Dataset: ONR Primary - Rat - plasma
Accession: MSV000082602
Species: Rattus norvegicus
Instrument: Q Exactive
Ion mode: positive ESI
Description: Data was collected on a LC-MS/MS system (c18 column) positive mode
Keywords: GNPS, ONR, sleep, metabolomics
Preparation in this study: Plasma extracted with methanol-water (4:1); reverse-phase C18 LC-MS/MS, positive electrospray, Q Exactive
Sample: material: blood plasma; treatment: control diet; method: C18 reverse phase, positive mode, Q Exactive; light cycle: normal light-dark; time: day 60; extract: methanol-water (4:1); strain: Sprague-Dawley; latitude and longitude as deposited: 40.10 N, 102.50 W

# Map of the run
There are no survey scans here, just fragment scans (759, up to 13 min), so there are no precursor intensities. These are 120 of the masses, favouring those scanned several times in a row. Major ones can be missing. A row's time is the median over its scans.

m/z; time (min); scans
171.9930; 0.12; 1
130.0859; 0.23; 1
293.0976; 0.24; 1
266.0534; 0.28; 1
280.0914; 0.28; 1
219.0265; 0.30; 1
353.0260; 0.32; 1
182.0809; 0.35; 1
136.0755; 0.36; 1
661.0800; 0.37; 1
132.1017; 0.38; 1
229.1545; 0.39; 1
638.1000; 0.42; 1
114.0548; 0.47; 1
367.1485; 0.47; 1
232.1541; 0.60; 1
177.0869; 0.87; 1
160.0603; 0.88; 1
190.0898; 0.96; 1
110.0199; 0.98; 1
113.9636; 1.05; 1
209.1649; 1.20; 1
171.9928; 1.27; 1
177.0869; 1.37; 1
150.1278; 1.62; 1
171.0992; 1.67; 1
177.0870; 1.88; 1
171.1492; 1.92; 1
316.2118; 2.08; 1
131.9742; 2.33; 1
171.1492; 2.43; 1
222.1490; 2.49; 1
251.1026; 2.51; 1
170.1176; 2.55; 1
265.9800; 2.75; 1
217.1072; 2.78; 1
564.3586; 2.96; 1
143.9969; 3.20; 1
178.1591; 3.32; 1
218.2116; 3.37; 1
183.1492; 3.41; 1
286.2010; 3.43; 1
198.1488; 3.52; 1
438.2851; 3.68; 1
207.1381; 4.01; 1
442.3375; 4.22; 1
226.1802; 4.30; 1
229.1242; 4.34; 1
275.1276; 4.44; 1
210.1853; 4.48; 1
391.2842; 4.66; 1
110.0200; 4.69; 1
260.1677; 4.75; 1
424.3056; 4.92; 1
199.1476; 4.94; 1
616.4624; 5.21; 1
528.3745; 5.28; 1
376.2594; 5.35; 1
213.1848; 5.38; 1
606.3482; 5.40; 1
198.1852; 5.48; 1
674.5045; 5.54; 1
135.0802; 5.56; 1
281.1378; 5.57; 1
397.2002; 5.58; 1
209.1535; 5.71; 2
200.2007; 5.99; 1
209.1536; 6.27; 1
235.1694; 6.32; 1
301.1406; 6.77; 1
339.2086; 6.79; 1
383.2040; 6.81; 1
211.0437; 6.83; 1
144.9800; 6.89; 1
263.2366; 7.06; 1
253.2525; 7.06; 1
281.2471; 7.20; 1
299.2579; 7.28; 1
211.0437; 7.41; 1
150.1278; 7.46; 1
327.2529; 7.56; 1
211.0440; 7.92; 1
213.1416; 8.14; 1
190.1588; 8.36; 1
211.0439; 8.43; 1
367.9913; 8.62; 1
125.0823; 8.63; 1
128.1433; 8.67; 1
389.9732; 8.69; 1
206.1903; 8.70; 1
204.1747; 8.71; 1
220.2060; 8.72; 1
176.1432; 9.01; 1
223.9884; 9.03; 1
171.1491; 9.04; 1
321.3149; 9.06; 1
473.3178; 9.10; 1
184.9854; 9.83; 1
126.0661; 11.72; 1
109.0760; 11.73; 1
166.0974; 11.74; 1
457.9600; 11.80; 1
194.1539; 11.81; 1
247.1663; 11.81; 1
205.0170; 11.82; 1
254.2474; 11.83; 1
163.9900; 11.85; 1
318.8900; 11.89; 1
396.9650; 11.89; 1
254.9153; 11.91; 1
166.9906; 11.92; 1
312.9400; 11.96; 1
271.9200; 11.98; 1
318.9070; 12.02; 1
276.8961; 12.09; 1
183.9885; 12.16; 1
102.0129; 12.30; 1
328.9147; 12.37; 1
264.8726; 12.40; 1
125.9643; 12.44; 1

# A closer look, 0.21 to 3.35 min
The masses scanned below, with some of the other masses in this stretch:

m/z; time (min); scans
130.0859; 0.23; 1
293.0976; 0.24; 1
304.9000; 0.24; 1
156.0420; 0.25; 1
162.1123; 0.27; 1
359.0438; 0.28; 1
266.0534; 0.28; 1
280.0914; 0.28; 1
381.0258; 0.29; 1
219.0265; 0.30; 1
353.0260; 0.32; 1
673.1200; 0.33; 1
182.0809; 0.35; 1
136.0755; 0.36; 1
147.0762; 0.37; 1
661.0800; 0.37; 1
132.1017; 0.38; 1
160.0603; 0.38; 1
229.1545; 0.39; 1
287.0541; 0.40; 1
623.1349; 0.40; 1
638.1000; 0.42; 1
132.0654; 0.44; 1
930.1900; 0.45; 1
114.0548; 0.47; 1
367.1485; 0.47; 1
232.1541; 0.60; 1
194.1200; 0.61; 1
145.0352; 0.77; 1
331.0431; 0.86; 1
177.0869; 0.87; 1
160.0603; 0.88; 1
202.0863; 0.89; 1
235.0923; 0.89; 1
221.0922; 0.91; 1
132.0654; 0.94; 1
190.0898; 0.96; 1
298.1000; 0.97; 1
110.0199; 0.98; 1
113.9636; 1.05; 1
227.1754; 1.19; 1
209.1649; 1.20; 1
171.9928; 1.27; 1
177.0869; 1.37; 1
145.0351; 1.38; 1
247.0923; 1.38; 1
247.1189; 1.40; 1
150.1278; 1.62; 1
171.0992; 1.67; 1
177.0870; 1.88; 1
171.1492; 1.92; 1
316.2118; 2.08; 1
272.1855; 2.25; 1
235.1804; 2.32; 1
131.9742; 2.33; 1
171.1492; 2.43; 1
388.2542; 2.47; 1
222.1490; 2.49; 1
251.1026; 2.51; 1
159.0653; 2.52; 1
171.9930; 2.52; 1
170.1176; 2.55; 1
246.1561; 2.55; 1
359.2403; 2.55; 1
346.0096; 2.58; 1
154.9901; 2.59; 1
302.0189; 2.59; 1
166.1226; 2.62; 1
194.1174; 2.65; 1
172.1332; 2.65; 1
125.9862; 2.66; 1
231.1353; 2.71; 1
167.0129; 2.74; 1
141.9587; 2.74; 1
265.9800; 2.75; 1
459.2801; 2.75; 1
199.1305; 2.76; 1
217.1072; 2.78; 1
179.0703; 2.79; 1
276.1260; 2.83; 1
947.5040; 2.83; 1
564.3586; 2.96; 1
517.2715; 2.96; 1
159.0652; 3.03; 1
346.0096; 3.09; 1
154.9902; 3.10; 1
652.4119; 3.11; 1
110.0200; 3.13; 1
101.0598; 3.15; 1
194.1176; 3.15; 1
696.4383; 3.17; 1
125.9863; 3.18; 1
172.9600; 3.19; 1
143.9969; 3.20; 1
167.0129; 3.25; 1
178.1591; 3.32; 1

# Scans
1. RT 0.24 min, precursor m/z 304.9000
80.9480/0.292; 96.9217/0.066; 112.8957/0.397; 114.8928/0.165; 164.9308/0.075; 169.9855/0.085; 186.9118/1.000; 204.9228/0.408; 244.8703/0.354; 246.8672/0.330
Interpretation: Reads as inorganic or metal-containing ion.

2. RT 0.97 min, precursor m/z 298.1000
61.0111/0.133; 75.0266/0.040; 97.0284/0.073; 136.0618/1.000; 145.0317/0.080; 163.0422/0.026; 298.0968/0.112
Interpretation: Low-mass fragments fit 97.0284 C5H5O2+. Formula: undetermined. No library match.

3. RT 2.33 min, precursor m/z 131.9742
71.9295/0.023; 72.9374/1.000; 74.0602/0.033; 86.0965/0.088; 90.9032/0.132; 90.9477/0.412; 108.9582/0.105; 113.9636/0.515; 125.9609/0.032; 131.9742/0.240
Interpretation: Reads as inorganic or metal-containing ion.

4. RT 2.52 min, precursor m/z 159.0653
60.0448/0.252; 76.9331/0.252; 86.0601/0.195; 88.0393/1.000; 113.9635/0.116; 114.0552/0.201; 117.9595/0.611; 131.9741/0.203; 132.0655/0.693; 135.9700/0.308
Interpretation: Reads as inorganic or metal-containing ion. This scan alone may not settle the call.

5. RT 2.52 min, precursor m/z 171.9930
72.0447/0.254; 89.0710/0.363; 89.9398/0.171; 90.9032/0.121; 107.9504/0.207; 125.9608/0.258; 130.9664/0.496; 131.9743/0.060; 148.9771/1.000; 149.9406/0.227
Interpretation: Reads as inorganic or metal-containing ion.

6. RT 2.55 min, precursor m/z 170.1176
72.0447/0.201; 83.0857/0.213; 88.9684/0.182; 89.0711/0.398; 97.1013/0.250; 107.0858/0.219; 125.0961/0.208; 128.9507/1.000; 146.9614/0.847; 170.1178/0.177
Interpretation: Composition C9H16NO2+; not identified further. Much of the strong signal is not assigned to this ion.

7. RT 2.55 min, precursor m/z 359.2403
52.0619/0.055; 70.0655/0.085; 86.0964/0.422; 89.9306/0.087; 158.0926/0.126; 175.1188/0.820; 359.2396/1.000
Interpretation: Likely formula C15H30N6O4 ([M+H]+, ion C15H31N6O4+).
Annotated peaks:
- 70.0655 C4H8N+
- 86.0964 C5H12N+
- 158.0926 C6H12N3O2+
- 175.1188 C6H15N4O2+
- 359.2396 C15H31N6O4+ precursor
Chance of each structure for C15H30N6O4 [M+H]+:
- leucylalanylarginine, CC(C)CC(N)C(=O)NC(C)C(=O)NC(CCCN=C(N)N)C(=O)O (16%)
- alanylleucylarginine, CC(C)CC(NC(=O)C(C)N)C(=O)NC(CCCN=C(N)N)C(=O)O (11%)
- alanylisoleucylarginine, CCC(C)C(NC(=O)C(C)N)C(=O)NC(CCCN=C(N)N)C(=O)O (9%)
- Kinetensin 1-3, CCC(C)C(N)C(=O)NC(C)C(=O)NC(CCCNC(=N)N)C(=O)O (7%)
- not listed (57%)

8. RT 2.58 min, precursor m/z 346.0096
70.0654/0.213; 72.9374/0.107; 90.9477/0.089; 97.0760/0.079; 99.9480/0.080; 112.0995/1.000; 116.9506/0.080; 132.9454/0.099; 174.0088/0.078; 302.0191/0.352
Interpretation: Probably not a sample metabolite as such: iron adduct ion, FeC10H14N2O8+.

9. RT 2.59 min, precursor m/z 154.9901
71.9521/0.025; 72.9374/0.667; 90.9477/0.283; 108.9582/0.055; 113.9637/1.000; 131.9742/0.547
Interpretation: Reads as inorganic or metal-containing ion.

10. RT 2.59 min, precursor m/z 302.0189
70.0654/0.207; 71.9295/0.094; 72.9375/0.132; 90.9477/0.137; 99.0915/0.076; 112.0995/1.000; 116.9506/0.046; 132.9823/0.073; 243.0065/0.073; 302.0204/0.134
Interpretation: Low-mass fragments fit 99.0915 C5H11N2+, 70.0654 C4H8N+. Possible markers: 70.0654 (proline immonium). Formula: undetermined. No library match.

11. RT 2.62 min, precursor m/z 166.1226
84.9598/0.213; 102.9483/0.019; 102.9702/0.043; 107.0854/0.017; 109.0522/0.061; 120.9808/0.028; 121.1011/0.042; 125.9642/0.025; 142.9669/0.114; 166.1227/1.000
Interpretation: Best ion formula, uncertain: C10H16NO+.

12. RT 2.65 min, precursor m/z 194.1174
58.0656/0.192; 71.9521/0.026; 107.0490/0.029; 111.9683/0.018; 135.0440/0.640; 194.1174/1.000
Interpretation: [M]+ of C11H16NO2; a weak lead is (4-carboxyphenyl)methyl-trimethylazanium, C[N+](C)(C)Cc1ccc(C(=O)O)cc1 or something close to it.
Annotated peaks:
- 58.0656 C3H8N+
- 107.0490 C7H7O+ (C4H9NO lost)
- 135.0440 C8H7O2+ (C3H9N lost)
- 194.1174 C11H16NO2+ precursor
Chance of each structure for C11H16NO2 [M]+:
- (4-carboxyphenyl)methyl-trimethylazanium, C[N+](C)(C)Cc1ccc(C(=O)O)cc1 (41%)
- (3-carboxyphenyl)methyl-trimethylazanium, C[N+](C)(C)Cc1cccc(C(=O)O)c1 (6%)
- not listed (53%)

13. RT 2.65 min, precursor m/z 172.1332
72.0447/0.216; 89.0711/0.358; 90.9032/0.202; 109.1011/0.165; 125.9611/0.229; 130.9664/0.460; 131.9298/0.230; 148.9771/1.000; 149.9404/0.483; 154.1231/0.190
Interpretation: Likely formula C9H17NO2 ([M+H]+, ion C9H18NO2+). Much of the strong signal is not assigned to this ion.

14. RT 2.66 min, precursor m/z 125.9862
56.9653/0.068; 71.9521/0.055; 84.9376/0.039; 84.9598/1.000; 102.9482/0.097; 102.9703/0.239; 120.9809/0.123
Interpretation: Reads as inorganic or metal-containing ion.

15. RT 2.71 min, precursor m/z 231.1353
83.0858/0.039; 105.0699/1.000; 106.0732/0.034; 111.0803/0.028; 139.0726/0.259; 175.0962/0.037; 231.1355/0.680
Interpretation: Tentatively 2-N-[(2-methylphenyl)methyl]-1,3,5-triazine-2,4,6-triamine, Cc1ccccc1CNc1nc(N)nc(N)n1 (C11H14N6, [M+H]+). Class: Benzene and substituted derivatives.
Chance of each structure for C11H14N6 [M+H]+:
- 2-N-[(2-methylphenyl)methyl]-1,3,5-triazine-2,4,6-triamine, Cc1ccccc1CNc1nc(N)nc(N)n1 (51%)
- 2-N-[(4-methylphenyl)methyl]-1,3,5-triazine-2,4,6-triamine, Cc1ccc(CNc2nc(N)nc(N)n2)cc1 (4%)
- not listed (45%)

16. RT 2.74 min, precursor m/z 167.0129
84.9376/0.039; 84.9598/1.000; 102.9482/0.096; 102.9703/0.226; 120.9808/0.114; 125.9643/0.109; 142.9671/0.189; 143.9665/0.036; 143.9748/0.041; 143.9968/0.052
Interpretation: Reads as inorganic or metal-containing ion.

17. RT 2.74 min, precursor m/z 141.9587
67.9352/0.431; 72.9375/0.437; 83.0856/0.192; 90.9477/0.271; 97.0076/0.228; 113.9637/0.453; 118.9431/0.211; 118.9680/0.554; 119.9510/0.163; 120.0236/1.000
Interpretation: Reads as inorganic or metal-containing ion.

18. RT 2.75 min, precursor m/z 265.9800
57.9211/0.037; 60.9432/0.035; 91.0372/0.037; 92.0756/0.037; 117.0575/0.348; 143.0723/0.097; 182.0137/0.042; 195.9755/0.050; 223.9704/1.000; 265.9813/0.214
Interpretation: Likely formula C11H8BrNO2 ([M+H]+, ion C11H9BrNO2+).
Annotated peaks:
- 117.0575 C8H7N+•
- 195.9755 C8H7BrN+ (C3H2O2 lost)
- 223.9704 C9H7BrNO+ (C2H2O lost)
- 265.9813 C11H9BrNO2+ precursor

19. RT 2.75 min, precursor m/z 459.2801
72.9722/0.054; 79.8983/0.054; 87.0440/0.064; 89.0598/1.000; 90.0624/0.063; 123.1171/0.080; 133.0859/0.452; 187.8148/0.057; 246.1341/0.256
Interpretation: Likely decaethylene glycol, OCCOCCOCCOCCOCCOCCOCCOCCOCCOCCO (C20H42O11, [M+H]+). Class: Organooxygen compounds.
Annotated peaks:
- 87.0440 C4H7O2+
- 89.0598 C4H9O2+
- 123.1171 C9H15+
- 133.0859 C6H13O3+
Chance of each structure for C20H42O11 [M+H]+:
- decaethylene glycol, OCCOCCOCCOCCOCCOCCOCCOCCOCCOCCO (87%)
- not listed (13%)

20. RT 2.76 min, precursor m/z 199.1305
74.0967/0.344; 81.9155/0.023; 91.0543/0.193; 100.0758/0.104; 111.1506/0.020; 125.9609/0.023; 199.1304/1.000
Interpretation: Low-mass fragments fit 74.0967 C4H12N+. Formula: undetermined. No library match.

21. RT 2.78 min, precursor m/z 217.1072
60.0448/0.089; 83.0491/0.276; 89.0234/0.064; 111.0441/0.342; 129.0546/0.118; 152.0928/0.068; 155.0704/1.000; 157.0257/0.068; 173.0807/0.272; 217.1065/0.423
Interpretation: Likely formula C10H16O5 ([M+H]+, ion C10H17O5+).
Annotated peaks:
- 83.0491 C5H7O+
- 89.0234 C3H5O3+
- 111.0441 C6H7O2+
- 129.0546 C6H9O3+ (C4H8O2 lost)
- 155.0704 C8H11O3+ (C2H6O2 lost)
- 173.0807 C8H13O4+ (C2H4O lost)
- 217.1065 C10H17O5+ precursor

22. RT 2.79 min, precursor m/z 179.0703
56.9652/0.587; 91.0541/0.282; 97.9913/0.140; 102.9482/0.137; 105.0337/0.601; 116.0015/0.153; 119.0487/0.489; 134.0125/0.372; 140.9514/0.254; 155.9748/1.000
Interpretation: Best ion formula, uncertain: C10H11O3+.

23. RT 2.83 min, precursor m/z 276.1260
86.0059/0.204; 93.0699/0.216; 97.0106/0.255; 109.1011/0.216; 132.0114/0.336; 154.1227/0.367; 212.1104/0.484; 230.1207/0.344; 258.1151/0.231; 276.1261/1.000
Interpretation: Tentatively 2-(7-carboxyheptyl)-1,3-thiazolidine-4-carboxylic acid, O=C(O)CCCCCCCC1NC(C(=O)O)CS1 (C12H21NO4S, [M+H]+). Class: Carboxylic acids and derivatives.
Annotated peaks:
- 86.0059 C3H4NS+
- 93.0699 C7H9+
- 97.0106 C5H5S+
- 109.1011 C8H13+
- 132.0114 C4H6NO2S+
- 154.1227 C9H16NO+
- 212.1104 C11H18NOS+ (CH2O2 + H2O lost)
- 230.1207 C11H20NO2S+ (CH2O2 lost)
- 258.1151 C12H20NO3S+ (H2O lost)
- 276.1261 C12H22NO4S+ precursor
Chance of each structure for C12H21NO4S [M+H]+:
- 2-(7-carboxyheptyl)-1,3-thiazolidine-4-carboxylic acid, O=C(O)CCCCCCCC1NC(C(=O)O)CS1 (68%)
- not listed (32%)

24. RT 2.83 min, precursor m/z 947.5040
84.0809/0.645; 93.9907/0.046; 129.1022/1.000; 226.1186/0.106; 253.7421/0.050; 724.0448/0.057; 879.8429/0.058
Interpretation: Low-mass fragments fit 129.1022 C6H13N2O+, 84.0809 C5H10N+. Possible markers: 84.0809 (lysine or pipecolate immonium). Formula: undetermined. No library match.

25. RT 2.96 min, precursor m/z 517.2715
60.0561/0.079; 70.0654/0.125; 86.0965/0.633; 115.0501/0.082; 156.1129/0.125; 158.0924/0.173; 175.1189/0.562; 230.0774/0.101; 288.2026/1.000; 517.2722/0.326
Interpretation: Likely formula C20H36N8O8 ([M+H]+, ion C20H37N8O8+). Class: Polypeptides.
Annotated peaks:
- 70.0654 C4H8N+
- 86.0965 C5H12N+
- 115.0501 C4H7N2O2+
- 156.1129 C7H14N3O+
- 158.0924 C6H12N3O2+
- 175.1189 C6H15N4O2+
- 230.0774 C8H12N3O5+
- 288.2026 C12H26N5O3+
- 517.2722 C20H37N8O8+ precursor

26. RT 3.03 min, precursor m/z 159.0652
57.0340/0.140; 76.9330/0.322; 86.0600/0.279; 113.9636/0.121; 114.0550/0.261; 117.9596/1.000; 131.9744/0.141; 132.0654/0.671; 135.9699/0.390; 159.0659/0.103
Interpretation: Best ion formula, uncertain: C7H11O4+. This scan alone may not settle the call. Much of the strong signal is not assigned to this ion.

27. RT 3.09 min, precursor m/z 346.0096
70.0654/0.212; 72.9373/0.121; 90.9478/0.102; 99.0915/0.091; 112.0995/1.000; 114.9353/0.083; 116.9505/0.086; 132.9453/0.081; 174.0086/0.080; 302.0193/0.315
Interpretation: Probably not a sample metabolite as such: iron adduct ion, FeC10H14N2O8+.

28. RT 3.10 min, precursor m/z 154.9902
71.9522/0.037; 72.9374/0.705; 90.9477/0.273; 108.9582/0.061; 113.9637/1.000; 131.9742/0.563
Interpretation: Reads as inorganic or metal-containing ion.

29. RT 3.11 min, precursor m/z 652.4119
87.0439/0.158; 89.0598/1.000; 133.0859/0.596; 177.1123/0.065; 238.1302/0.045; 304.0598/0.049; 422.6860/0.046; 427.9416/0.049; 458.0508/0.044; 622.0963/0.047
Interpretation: Likely HO-PEG14-OH, OCCOCCOCCOCCOCCOCCOCCOCCOCCOCCOCCOCCOCCOCCO (C28H58O15, [M+NH4]+). Class: Organooxygen compounds.
Annotated peaks:
- 87.0439 C4H7O2+
- 89.0598 C4H9O2+
- 133.0859 C6H13O3+
- 177.1123 C8H17O4+
Chance of each structure for C28H58O15 [M+NH4]+:
- HO-PEG14-OH, OCCOCCOCCOCCOCCOCCOCCOCCOCCOCCOCCOCCOCCOCCO (84%)
- not listed (16%)

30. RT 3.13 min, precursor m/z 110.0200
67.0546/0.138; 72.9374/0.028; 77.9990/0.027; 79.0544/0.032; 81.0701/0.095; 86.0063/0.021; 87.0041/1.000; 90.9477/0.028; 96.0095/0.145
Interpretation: Reads as inorganic or metal-containing ion. This scan alone may not settle the call.

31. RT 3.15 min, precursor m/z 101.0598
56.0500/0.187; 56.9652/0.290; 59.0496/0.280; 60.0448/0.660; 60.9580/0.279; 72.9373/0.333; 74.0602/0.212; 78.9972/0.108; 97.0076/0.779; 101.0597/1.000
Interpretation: Best ion formula, uncertain: C5H9O2+. This spectrum alone may not be enough to confirm it. Much of the strong signal is not assigned to this ion.

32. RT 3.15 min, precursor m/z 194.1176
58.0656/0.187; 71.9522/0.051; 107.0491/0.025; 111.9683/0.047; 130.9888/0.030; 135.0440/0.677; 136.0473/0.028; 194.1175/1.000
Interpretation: [M]+ of C11H16NO2; a weak lead is (4-carboxyphenyl)methyl-trimethylazanium, C[N+](C)(C)Cc1ccc(C(=O)O)cc1 or something close to it.
Annotated peaks:
- 58.0656 C3H8N+
- 135.0440 C8H7O2+ (C3H9N lost)
- 194.1175 C11H16NO2+ precursor
Chance of each structure for C11H16NO2 [M]+:
- (4-carboxyphenyl)methyl-trimethylazanium, C[N+](C)(C)Cc1ccc(C(=O)O)cc1 (41%)
- (3-carboxyphenyl)methyl-trimethylazanium, C[N+](C)(C)Cc1cccc(C(=O)O)c1 (6%)
- not listed (53%)

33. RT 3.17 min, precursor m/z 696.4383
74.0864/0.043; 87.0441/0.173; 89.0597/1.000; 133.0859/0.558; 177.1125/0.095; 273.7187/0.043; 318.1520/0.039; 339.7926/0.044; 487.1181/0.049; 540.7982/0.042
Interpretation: Likely HO-PEG15-OH, OCCOCCOCCOCCOCCOCCOCCOCCOCCOCCOCCOCCOCCOCCOCCO (C30H62O16, [M+NH4]+). Class: Organooxygen compounds.
Annotated peaks:
- 87.0441 C4H7O2+
- 89.0597 C4H9O2+
- 133.0859 C6H13O3+
- 177.1125 C8H17O4+
Chance of each structure for C30H62O16 [M+NH4]+:
- HO-PEG15-OH, OCCOCCOCCOCCOCCOCCOCCOCCOCCOCCOCCOCCOCCOCCOCCO (88%)
- not listed (12%)

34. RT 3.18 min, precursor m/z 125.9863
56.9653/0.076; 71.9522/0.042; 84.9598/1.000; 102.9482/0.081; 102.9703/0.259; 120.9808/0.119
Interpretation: Reads as inorganic or metal-containing ion.

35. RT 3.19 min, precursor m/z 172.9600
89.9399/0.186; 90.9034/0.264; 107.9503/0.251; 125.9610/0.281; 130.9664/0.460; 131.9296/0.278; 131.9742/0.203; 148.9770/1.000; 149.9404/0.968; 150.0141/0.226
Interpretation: Reads as inorganic or metal-containing ion.

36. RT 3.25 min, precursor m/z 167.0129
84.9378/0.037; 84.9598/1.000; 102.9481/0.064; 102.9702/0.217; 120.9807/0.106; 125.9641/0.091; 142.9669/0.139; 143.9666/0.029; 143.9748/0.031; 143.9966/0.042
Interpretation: Reads as inorganic or metal-containing ion.

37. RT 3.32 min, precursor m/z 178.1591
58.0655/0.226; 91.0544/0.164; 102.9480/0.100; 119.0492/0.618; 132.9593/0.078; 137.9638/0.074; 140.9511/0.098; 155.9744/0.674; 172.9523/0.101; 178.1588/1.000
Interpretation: Best ion formula, uncertain: C12H20N+. This spectrum alone may not be enough to confirm it.

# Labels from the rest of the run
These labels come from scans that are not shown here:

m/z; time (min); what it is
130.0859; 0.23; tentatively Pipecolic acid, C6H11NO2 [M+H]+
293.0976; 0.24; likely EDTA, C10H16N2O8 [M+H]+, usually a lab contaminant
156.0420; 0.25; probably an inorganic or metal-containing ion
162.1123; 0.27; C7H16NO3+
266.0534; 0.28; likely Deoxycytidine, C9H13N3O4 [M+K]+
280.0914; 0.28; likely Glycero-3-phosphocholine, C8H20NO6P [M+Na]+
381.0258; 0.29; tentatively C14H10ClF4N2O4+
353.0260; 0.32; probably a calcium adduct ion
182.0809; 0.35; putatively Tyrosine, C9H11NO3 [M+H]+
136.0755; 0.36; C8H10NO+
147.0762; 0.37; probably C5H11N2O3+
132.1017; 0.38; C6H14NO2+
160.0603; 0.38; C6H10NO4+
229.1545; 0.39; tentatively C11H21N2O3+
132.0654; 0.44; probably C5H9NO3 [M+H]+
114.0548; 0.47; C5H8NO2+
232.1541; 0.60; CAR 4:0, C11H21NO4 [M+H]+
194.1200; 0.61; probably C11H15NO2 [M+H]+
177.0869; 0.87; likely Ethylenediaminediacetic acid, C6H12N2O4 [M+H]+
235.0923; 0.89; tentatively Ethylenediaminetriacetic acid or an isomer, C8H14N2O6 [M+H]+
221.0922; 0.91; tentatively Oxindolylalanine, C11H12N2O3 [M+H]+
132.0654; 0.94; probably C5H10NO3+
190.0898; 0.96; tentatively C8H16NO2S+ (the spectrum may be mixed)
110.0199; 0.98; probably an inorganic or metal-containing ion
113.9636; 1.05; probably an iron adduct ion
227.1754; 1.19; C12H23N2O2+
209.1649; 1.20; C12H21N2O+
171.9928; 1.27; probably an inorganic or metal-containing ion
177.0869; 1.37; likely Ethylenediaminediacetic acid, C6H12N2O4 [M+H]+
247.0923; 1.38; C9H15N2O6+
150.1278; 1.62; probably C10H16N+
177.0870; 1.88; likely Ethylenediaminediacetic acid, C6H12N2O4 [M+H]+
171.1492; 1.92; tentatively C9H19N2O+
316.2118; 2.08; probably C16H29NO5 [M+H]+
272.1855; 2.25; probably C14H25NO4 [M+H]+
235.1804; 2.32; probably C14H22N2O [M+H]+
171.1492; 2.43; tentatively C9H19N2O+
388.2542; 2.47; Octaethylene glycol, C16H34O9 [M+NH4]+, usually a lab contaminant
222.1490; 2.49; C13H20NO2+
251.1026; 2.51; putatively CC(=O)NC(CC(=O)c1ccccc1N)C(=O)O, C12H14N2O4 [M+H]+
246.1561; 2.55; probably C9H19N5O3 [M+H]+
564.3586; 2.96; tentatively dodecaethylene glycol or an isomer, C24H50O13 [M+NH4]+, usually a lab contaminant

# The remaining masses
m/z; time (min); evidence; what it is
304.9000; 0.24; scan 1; probably an inorganic or metal-containing ion
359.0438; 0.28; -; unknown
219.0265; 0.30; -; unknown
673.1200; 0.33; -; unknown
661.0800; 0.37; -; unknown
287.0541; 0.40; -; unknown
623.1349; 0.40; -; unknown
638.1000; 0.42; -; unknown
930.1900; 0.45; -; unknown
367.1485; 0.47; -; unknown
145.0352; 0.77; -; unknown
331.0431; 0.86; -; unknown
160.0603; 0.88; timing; probably [M+H-NH3]+ of the molecule that gives 177.0869 (likely Ethylenediaminediacetic acid)
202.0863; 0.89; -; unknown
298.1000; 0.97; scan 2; unknown
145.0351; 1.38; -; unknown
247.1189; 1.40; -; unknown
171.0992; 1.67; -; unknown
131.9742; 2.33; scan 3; probably an inorganic or metal-containing ion
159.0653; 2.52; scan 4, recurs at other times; probably an inorganic or metal-containing ion (perhaps background, or a peak's tail)
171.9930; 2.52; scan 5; probably an inorganic or metal-containing ion
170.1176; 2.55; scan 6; probably C9H16NO2+ (the spectrum may be mixed)
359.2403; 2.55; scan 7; probably C15H30N6O4 [M+H]+
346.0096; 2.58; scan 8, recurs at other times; probably an iron adduct ion (perhaps background, or a peak's tail)
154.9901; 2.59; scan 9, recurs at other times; probably an inorganic or metal-containing ion (perhaps background, or a peak's tail)
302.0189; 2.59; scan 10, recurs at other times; unknown (perhaps background, or a peak's tail)
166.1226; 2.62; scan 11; tentatively C10H16NO+
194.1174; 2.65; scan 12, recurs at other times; tentatively (4-carboxyphenyl)methyl-trimethylazanium or an isomer, C11H16NO2 [M]+, usually a lab contaminant (perhaps background, or a peak's tail)
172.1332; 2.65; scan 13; probably C9H17NO2 [M+H]+ (the spectrum may be mixed)
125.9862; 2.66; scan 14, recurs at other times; probably an inorganic or metal-containing ion (perhaps background, or a peak's tail)
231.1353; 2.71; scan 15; tentatively 2-N-[(2-methylphenyl)methyl]-1,3,5-triazine-2,4,6-triamine, C11H14N6 [M+H]+
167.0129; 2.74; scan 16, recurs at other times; probably an inorganic or metal-containing ion (perhaps background, or a peak's tail)
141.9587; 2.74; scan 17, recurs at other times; probably an inorganic or metal-containing ion (perhaps background, or a peak's tail)
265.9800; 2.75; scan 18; probably C11H8BrNO2 [M+H]+
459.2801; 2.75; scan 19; likely decaethylene glycol, C20H42O11 [M+H]+, usually a lab contaminant
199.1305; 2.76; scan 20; unknown
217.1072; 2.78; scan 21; probably C10H16O5 [M+H]+
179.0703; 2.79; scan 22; tentatively C10H11O3+
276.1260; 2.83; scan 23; tentatively 2-(7-carboxyheptyl)-1,3-thiazolidine-4-carboxylic acid, C12H21NO4S [M+H]+
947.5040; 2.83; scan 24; unknown
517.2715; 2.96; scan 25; probably C20H36N8O8 [M+H]+
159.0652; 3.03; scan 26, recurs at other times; tentatively C7H11O4+ (the spectrum may be mixed) (perhaps background, or a peak's tail)
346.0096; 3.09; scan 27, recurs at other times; probably an iron adduct ion (perhaps background, or a peak's tail)
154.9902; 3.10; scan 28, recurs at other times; probably an inorganic or metal-containing ion (perhaps background, or a peak's tail)
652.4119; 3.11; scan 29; likely HO-PEG14-OH, C28H58O15 [M+NH4]+, usually a lab contaminant
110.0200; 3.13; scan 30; probably an inorganic or metal-containing ion
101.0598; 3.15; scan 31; tentatively C5H9O2+ (the spectrum may be mixed)
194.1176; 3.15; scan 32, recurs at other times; tentatively (4-carboxyphenyl)methyl-trimethylazanium or an isomer, C11H16NO2 [M]+, usually a lab contaminant (perhaps background, or a peak's tail)
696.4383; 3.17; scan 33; likely HO-PEG15-OH, C30H62O16 [M+NH4]+, usually a lab contaminant
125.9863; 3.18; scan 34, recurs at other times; probably an inorganic or metal-containing ion (perhaps background, or a peak's tail)
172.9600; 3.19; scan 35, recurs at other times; probably an inorganic or metal-containing ion (perhaps background, or a peak's tail)
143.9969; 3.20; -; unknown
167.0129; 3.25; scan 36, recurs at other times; probably an inorganic or metal-containing ion (perhaps background, or a peak's tail)
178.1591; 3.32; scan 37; tentatively C12H20N+

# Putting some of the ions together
- At 0.87 min, 2 masses probably come from one molecule, likely Ethylenediaminediacetic acid (C6H12N2O4): 177.0869 [M+H]+ and 160.0603 [M+H-NH3]+.